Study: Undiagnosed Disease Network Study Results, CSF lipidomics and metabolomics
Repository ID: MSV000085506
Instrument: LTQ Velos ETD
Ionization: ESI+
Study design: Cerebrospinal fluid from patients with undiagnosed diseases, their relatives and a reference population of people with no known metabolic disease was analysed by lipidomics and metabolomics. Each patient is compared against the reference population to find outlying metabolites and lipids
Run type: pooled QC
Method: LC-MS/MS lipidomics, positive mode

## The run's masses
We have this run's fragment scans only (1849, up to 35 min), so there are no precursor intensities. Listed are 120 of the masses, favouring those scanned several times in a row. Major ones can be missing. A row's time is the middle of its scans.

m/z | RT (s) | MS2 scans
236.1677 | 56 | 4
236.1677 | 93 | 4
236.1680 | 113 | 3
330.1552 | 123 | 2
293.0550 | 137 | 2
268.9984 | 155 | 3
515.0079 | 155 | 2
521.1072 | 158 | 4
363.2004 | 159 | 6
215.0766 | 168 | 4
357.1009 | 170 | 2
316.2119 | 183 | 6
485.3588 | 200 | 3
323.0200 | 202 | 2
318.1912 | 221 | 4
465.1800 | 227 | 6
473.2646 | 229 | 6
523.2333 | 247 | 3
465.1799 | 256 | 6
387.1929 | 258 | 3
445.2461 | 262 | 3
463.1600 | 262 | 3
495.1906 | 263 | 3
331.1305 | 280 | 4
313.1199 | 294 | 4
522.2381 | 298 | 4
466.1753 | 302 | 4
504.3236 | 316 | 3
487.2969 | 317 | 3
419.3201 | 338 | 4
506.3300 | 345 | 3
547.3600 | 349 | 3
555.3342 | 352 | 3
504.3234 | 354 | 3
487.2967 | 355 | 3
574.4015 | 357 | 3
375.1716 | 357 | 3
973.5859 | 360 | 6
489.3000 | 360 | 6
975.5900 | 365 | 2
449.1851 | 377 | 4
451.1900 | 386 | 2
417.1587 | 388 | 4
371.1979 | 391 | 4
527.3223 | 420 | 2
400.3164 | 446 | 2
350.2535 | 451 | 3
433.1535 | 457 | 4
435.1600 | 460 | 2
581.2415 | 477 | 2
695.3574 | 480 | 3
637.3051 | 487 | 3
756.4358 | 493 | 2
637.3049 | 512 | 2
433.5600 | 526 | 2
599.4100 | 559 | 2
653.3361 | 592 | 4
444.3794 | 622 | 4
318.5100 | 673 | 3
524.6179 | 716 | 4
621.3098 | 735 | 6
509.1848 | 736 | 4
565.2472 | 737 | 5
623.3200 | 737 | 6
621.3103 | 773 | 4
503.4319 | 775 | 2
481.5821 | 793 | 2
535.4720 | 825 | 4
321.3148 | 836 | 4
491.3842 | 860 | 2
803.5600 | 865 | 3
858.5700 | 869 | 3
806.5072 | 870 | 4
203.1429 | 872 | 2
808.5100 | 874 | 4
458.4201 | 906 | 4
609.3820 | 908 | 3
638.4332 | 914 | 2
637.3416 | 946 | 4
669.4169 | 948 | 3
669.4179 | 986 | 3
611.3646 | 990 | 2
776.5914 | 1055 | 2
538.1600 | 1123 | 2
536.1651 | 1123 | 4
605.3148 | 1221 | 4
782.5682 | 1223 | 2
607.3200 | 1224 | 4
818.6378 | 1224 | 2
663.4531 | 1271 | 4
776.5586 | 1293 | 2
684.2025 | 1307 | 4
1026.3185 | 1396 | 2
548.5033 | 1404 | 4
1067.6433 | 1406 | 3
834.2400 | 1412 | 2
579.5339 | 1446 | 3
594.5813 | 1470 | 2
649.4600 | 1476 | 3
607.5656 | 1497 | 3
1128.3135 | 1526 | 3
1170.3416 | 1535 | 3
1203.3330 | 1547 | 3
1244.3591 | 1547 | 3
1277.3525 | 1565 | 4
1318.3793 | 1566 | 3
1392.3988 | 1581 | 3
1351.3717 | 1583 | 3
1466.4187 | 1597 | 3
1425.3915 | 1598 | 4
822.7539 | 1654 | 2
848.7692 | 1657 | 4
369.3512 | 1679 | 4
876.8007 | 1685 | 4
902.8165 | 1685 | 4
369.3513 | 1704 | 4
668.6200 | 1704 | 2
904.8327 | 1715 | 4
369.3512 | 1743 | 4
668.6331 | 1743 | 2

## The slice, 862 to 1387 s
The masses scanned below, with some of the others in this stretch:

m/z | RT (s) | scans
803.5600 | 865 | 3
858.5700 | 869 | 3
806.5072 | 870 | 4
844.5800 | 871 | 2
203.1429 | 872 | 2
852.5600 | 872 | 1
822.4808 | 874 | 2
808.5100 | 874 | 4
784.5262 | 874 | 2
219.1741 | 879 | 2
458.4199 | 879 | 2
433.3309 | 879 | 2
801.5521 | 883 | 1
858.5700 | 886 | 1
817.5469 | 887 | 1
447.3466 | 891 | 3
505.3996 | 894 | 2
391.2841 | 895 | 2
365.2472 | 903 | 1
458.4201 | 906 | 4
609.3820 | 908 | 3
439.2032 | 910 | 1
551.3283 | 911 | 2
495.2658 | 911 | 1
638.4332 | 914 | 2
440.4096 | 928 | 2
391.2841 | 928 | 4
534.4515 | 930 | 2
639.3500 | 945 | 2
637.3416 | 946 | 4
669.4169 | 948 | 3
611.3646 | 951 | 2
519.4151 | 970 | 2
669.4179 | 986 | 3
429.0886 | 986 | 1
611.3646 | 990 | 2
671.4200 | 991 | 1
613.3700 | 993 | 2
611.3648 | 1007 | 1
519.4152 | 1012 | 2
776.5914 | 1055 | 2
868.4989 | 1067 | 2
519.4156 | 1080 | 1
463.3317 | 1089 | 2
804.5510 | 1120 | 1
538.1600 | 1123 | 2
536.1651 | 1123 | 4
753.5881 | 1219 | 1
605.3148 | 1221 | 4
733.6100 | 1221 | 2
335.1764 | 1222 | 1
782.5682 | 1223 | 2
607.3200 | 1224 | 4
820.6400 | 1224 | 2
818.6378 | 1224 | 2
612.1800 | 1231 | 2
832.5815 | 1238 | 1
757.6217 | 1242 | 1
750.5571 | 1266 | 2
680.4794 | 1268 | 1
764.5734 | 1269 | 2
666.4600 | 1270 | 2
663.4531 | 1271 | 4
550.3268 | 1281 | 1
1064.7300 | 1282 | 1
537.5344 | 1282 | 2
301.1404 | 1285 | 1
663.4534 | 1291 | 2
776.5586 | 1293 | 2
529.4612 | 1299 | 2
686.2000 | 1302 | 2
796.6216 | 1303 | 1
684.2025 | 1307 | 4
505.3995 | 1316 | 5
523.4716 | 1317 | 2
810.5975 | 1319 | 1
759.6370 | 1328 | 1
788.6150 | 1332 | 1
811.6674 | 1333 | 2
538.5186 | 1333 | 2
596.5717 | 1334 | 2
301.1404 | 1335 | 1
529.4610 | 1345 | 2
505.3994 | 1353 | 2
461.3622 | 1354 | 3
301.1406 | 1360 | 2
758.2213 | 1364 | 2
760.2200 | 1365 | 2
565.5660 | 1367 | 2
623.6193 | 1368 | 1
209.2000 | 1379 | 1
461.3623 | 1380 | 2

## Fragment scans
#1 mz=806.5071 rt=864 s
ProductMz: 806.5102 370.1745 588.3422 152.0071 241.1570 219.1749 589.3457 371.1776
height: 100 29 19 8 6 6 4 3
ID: [M+Na]+ of C48H69N3O6; a weak lead is CC(C)Cc1cc(Cn2c(=O)n(Cc3cc(CC(C)C)c(O)c(C(C)(C)C)c3)c(=O)n(Cc3cc(CC(C)C)c(O)c(C(C)(C)C)c3)c2=O)cc(C(C)(C)C)c1O or something close to it. Likely class: Benzene and substituted derivatives.
Assigned peaks: 152.0071 C3H3N3NaO3+; 219.1749 C15H23O+; 241.1570 C15H22NaO+; 370.1745 C18H25N3NaO4+; 806.5102 precursor

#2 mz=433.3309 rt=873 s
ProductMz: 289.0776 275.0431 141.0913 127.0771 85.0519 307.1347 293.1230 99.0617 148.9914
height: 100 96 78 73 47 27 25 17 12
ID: Best ion formula, uncertain: C27H45O4+. A better scan would help confirm this. Much of the strong signal is not assigned to this ion.

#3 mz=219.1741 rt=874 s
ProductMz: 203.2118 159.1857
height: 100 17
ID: Best ion formula, uncertain: C15H23O+. A better scan would help confirm this. Much of the strong signal is not assigned to this ion.

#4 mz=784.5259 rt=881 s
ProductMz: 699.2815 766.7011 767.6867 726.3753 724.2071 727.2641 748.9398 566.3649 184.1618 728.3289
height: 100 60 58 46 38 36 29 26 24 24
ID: This mass peaks at the same time as that of scan 1, and the two masses fit one molecule, C48H69N3O6, as [M+Na]+ there and [M+H]+ here. That would make the ion C48H70N3O6+.

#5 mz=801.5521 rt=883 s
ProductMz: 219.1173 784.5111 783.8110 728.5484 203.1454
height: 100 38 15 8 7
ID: Ion C48H73N4O6+, likely [M+NH4]+ of C48H69N3O6; structure open. Another ion of the same compound would help confirm this.
Assigned peaks: 219.1173 C17H15+

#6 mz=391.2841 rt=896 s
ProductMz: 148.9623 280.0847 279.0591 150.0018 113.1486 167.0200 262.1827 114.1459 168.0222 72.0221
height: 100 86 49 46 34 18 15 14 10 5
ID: Best ion formula, uncertain: C24H39O4+. A better scan would help confirm this. Much of the strong signal is not assigned to this ion.

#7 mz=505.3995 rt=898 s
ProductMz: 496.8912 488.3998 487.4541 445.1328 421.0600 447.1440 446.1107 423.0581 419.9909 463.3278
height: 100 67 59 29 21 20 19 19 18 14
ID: Best ion formula, uncertain: C30H53N2O4+. A better scan would help confirm this. Much of the strong signal is not assigned to this ion.

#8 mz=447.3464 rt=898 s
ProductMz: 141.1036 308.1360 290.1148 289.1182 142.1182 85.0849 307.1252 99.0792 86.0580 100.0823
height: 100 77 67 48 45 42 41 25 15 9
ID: Best ion formula, uncertain: C28H47O4+. A better scan would help confirm this. Much of the strong signal is not assigned to this ion.

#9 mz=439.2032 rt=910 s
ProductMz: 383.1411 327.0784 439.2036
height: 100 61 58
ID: Ion C26H32O4P+, likely [M+H]+ of C26H31O4P; structure open.
Assigned peaks: 327.0784 C18H16O4P+; 383.1411 C22H24O4P+ (C4H8 lost); 439.2036 precursor

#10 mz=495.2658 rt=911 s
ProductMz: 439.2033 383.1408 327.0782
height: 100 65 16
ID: Tentatively tris(4-tert-butylphenyl) phosphate, CC(C)(C)c1ccc(OP(=O)(Oc2ccc(C(C)(C)C)cc2)Oc2ccc(C(C)(C)C)cc2)cc1 (C30H39O4P, [M+H]+). Likely class: Organic phosphoric acids and derivatives.
Possible structures for C30H39O4P [M+H]+ (probability): tris(4-tert-butylphenyl) phosphate, CC(C)(C)c1ccc(OP(=O)(Oc2ccc(C(C)(C)C)cc2)Oc2ccc(C(C)(C)C)cc2)cc1 (0.53); Tris(tert-butylphenyl) phosphate, CC(C)(C)c1ccccc1OP(=O)(Oc1ccccc1C(C)(C)C)Oc1ccccc1C(C)(C)C (0.09); tris[4-(2-methylpropyl)phenyl] phosphate, CC(C)Cc1ccc(OP(=O)(Oc2ccc(CC(C)C)cc2)Oc2ccc(CC(C)C)cc2)cc1 (0.06); not listed (0.32)
Assigned peaks: 327.0782 C18H16O4P+; 383.1408 C22H24O4P+; 439.2033 C26H32O4P+ (C4H8 lost)

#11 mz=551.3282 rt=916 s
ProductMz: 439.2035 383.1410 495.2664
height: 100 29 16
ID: Tentatively bis(2,4-ditert-butylphenyl) phenyl phosphate, CC(C)(C)c1ccc(OP(=O)(Oc2ccccc2)Oc2ccc(C(C)(C)C)cc2C(C)(C)C)c(C(C)(C)C)c1 (C34H47O4P, [M+H]+). Likely class: Organic phosphoric acids and derivatives.
Possible structures for C34H47O4P [M+H]+ (probability): bis(2,4-ditert-butylphenyl) phenyl phosphate, CC(C)(C)c1ccc(OP(=O)(Oc2ccccc2)Oc2ccc(C(C)(C)C)cc2C(C)(C)C)c(C(C)(C)C)c1 (0.55); not listed (0.45)
Assigned peaks: 383.1410 C22H24O4P+; 439.2035 C26H32O4P+; 495.2664 C30H40O4P+ (C4H8 lost)

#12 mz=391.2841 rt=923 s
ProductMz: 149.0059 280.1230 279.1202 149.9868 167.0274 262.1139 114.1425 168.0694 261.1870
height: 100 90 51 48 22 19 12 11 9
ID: Best ion formula, uncertain: C24H39O4+. A better scan would help confirm this. Much of the strong signal is not assigned to this ion.

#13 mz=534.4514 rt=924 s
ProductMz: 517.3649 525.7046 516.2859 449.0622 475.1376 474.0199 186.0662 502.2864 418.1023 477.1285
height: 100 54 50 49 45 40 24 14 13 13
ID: Best ion formula, uncertain: C33H60NO4+. A better scan would help confirm this. Much of the strong signal is not assigned to this ion.

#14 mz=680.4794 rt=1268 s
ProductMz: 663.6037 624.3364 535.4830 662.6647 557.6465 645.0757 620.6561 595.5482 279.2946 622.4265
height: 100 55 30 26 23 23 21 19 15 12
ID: Best ion formula, uncertain: C42H67NO4P+. Another ion of the same compound would help confirm this.

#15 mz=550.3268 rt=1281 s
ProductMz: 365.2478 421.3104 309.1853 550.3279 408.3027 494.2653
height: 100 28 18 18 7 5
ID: Candidate ion formulas, none certain: C32H44N3O5+, score 0.51. If right, neutral C32H43N3O5, [M+H]+. Under C32H44N3O5+: assigned ions: 494.2653 C28H36N3O5+, 421.3104 C29H41O2+, 365.2478 C25H33O2+, 309.1853 C21H25O2+. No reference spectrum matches.

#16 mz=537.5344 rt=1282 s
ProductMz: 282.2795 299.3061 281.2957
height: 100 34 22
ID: Likely N-[2-(hexadecanoylamino)ethyl]hexadecanamide, CCCCCCCCCCCCCCCC(=O)NCCNC(=O)CCCCCCCCCCCCCCC or a close isomer (C34H68N2O2, [M+H]+). Likely class: Fatty Acyls.
Assigned peaks: 281.2957 C18H37N2+; 282.2795 C18H36NO+; 299.3061 C18H39N2O+

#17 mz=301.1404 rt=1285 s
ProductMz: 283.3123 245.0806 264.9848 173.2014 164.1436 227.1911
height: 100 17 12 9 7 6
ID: No formula scored well. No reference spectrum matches.

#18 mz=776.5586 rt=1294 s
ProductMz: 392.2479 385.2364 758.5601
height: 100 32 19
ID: Composition C45H79NO7P+; not identified further. Likely class: Glycerophospholipids. A better scan would help confirm this.
Assigned peaks: 392.2479 C23H37O3P+•

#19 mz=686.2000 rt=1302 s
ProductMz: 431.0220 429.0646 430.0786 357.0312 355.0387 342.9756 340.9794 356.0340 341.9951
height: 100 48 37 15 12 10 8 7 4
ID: Likely siloxane background ion. A better scan would help confirm this.

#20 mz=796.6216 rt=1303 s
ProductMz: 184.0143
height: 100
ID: Best ion formula, uncertain: C46H87NO7P+. Another ion of the same compound would help confirm this.

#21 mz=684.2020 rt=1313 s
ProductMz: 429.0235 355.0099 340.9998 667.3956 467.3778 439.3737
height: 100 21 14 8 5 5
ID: Likely siloxane background ion. A better scan would help confirm this.

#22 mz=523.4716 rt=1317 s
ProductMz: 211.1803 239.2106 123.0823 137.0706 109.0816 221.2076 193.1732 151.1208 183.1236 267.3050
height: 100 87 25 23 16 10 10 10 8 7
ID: Composition C33H63O4+; not identified further. A better scan would help confirm this.

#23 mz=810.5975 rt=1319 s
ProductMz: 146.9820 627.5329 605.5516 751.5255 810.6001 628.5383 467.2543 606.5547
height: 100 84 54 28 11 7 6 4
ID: Composition C44H86NNaO8P+; not identified further. A better scan would help confirm this.
Assigned peaks: 146.9820 C2H5NaO4P+; 467.2543 C23H41NaO6P+; 605.5516 C39H73O4+; 627.5329 C39H72NaO4+; 751.5255 C41H77NaO8P+ (C3H9N lost); 810.6001 precursor

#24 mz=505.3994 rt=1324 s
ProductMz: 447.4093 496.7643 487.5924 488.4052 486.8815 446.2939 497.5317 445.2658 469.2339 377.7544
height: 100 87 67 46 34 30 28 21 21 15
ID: Best ion formula, uncertain: C30H53N2O4+. A better scan would help confirm this.

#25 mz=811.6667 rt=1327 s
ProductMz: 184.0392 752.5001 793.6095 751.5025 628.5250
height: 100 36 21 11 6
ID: Ion C47H92N2O6P+, likely [M+H]+ of C47H91N2O6P; structure open. A better scan would help confirm this.
Assigned peaks: 184.0392 C11H6NO2+

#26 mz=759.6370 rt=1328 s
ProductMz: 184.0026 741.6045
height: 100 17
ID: Best ion formula, uncertain: C43H88N2O6P+. A better scan would help confirm this.

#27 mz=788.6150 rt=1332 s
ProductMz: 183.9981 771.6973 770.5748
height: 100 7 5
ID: Best ion formula, uncertain: C44H87NO8P+. A better scan would help confirm this. Much of the strong signal is not assigned to this ion.

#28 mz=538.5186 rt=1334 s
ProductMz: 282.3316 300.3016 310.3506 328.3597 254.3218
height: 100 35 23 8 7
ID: Best ion formula, uncertain: C34H68NO3+. A better scan would help confirm this. Much of the strong signal is not assigned to this ion.

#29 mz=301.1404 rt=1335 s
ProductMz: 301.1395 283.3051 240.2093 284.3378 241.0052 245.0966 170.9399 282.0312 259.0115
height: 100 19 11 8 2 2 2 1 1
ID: Best ion formula, uncertain: C16H22NaO4+. A better scan would help confirm this.

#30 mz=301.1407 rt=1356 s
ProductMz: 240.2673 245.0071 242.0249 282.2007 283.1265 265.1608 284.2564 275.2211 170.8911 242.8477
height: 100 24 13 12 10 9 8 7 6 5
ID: Composition C16H22NaO4+; not identified further. Another ion of the same compound would help confirm this.

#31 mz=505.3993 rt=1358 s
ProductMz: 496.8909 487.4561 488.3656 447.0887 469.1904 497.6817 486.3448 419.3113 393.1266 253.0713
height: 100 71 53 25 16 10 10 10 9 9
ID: Best ion formula, uncertain: C30H53N2O4+. A better scan would help confirm this.

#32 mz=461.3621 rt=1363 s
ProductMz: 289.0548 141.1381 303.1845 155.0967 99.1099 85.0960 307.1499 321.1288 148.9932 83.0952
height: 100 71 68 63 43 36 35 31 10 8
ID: Composition C29H49O4+; not identified further. A better scan would help confirm this. Much of the strong signal is not assigned to this ion.

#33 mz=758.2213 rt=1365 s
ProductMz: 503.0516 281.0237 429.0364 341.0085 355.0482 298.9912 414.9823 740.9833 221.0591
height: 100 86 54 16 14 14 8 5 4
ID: Likely siloxane background ion. A better scan would help confirm this.

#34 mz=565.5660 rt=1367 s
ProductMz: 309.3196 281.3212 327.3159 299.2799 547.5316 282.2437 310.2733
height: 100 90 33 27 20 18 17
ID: Best ion formula, uncertain: C36H73N2O2+. A better scan would help confirm this.

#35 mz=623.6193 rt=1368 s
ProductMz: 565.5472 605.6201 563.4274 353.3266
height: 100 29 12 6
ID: Likely inorganic or metal-containing ion.

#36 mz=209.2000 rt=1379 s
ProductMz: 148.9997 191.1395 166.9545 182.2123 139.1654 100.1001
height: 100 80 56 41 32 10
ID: Likely siloxane background ion. A better scan would help confirm this.

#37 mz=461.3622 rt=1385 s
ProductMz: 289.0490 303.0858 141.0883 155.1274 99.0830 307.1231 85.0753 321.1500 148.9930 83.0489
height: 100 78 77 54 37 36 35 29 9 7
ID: Composition C29H49O4+; not identified further. A better scan would help confirm this. Much of the strong signal is not assigned to this ion.

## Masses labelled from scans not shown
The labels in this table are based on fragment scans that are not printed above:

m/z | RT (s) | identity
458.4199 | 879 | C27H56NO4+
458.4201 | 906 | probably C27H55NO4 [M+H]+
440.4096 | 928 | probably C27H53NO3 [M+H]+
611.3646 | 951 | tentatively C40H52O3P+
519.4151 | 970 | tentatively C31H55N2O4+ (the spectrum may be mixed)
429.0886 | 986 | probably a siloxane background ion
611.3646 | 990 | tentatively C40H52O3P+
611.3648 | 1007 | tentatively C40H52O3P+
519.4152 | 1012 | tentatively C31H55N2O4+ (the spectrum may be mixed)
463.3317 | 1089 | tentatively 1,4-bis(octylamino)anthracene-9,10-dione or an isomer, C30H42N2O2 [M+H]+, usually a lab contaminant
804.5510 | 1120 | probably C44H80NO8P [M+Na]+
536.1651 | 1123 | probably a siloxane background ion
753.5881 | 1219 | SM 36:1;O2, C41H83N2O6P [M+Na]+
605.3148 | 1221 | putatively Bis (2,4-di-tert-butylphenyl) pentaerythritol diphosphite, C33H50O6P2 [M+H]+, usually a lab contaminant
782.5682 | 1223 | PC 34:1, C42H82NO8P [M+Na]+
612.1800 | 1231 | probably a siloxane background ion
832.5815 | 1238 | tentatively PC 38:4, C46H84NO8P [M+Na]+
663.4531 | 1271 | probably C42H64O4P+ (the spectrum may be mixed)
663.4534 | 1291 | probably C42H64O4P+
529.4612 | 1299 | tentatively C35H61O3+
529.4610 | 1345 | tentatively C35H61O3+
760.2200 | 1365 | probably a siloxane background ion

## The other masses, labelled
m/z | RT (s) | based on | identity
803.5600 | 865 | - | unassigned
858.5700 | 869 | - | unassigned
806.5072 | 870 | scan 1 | tentatively CC(C)Cc1cc(Cn2c(=O)n(Cc3cc(CC(C)C)c(O)c(C(C)(C)C)c3)c(=O)n(Cc3cc(CC(C)C)c(O)c(C(C)(C)C)c3)c2=O)cc(C(C)(C)C)c1O or an isomer, C48H69N3O6 [M+Na]+, usually a lab contaminant
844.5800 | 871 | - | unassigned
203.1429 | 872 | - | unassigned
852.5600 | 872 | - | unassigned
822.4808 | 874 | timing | probably [M+K]+ of the molecule that gives 806.5072 (C48H69N3O6), usually a lab contaminant
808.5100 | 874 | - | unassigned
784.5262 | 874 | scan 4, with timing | probably [M+H]+ of the molecule that gives 806.5072 (C48H69N3O6), usually a lab contaminant
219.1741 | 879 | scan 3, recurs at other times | tentatively C15H23O+ (the spectrum may be mixed) (perhaps background, or a peak's tail)
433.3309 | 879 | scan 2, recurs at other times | tentatively C27H45O4+ (the spectrum may be mixed) (perhaps background, or a peak's tail)
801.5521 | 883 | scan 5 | probably C48H69N3O6 [M+NH4]+
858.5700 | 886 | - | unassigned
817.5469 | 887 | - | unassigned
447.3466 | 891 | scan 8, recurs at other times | tentatively C28H47O4+ (the spectrum may be mixed) (perhaps background, or a peak's tail)
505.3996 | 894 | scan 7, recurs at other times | tentatively C30H53N2O4+ (the spectrum may be mixed) (perhaps background, or a peak's tail)
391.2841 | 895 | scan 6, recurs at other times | tentatively C24H39O4+ (the spectrum may be mixed) (perhaps background, or a peak's tail)
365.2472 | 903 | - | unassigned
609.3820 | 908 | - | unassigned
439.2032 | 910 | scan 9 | probably C26H31O4P [M+H]+
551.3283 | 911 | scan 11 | tentatively bis(2,4-ditert-butylphenyl) phenyl phosphate, C34H47O4P [M+H]+, usually a lab contaminant
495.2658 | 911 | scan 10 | tentatively tris(4-tert-butylphenyl) phosphate, C30H39O4P [M+H]+, usually a lab contaminant
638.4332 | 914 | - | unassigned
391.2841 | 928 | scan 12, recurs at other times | tentatively C24H39O4+ (the spectrum may be mixed) (perhaps background, or a peak's tail)
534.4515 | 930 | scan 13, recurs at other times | tentatively C33H60NO4+ (the spectrum may be mixed) (perhaps background, or a peak's tail)
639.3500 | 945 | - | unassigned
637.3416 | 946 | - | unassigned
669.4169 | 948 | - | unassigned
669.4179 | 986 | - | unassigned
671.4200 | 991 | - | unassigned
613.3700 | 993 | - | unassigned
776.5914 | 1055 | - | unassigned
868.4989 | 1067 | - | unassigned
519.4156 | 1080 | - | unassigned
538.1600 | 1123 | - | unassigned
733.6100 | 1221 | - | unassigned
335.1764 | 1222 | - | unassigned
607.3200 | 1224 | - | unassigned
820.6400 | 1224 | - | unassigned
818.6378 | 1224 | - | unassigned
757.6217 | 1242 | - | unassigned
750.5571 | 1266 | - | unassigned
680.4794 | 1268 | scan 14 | tentatively C42H67NO4P+
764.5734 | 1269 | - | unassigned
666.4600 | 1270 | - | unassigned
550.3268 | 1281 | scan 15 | unassigned
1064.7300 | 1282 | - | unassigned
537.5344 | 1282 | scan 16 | likely N-[2-(hexadecanoylamino)ethyl]hexadecanamide or an isomer, C34H68N2O2 [M+H]+, usually a lab contaminant
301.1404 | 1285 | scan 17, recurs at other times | unassigned (perhaps background, or a peak's tail)
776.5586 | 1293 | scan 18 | probably C45H79NO7P+
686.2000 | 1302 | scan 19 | probably a siloxane background ion
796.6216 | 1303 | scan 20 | tentatively C46H87NO7P+
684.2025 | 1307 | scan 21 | probably a siloxane background ion
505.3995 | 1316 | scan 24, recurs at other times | tentatively C30H53N2O4+ (perhaps background, or a peak's tail)
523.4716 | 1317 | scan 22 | probably C33H63O4+
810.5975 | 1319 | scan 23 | probably C44H86NNaO8P+
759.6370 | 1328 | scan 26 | tentatively C43H88N2O6P+
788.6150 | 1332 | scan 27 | tentatively C44H87NO8P+ (the spectrum may be mixed)
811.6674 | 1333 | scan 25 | probably C47H91N2O6P [M+H]+
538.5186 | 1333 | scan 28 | tentatively C34H68NO3+ (the spectrum may be mixed)
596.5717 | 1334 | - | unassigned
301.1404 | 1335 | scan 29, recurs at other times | tentatively C16H22NaO4+ (perhaps background, or a peak's tail)
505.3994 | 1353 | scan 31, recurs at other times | tentatively C30H53N2O4+ (perhaps background, or a peak's tail)
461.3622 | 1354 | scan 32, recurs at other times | probably C29H49O4+ (the spectrum may be mixed) (perhaps background, or a peak's tail)
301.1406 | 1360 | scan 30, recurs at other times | probably C16H22NaO4+ (perhaps background, or a peak's tail)
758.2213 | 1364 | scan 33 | probably a siloxane background ion
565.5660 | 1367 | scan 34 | tentatively C36H73N2O2+
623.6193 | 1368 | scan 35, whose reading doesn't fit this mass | unassigned
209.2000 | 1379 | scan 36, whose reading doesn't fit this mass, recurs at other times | unassigned (perhaps background, or a peak's tail)
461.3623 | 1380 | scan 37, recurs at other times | probably C29H49O4+ (the spectrum may be mixed) (perhaps background, or a peak's tail)

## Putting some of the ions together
- At 870 s, 3 masses probably come from one molecule, tentatively CC(C)Cc1cc(Cn2c(=O)n(Cc3cc(CC(C)C)c(O)c(C(C)(C)C)c3)c(=O)n(Cc3cc(CC(C)C)c(O)c(C(C)(C)C)c3)c2=O)cc(C(C)(C)C)c1O or an isomer (C48H69N3O6), usually a lab contaminant: 806.5072 [M+Na]+, 784.5262 [M+H]+ and 822.4808 [M+K]+.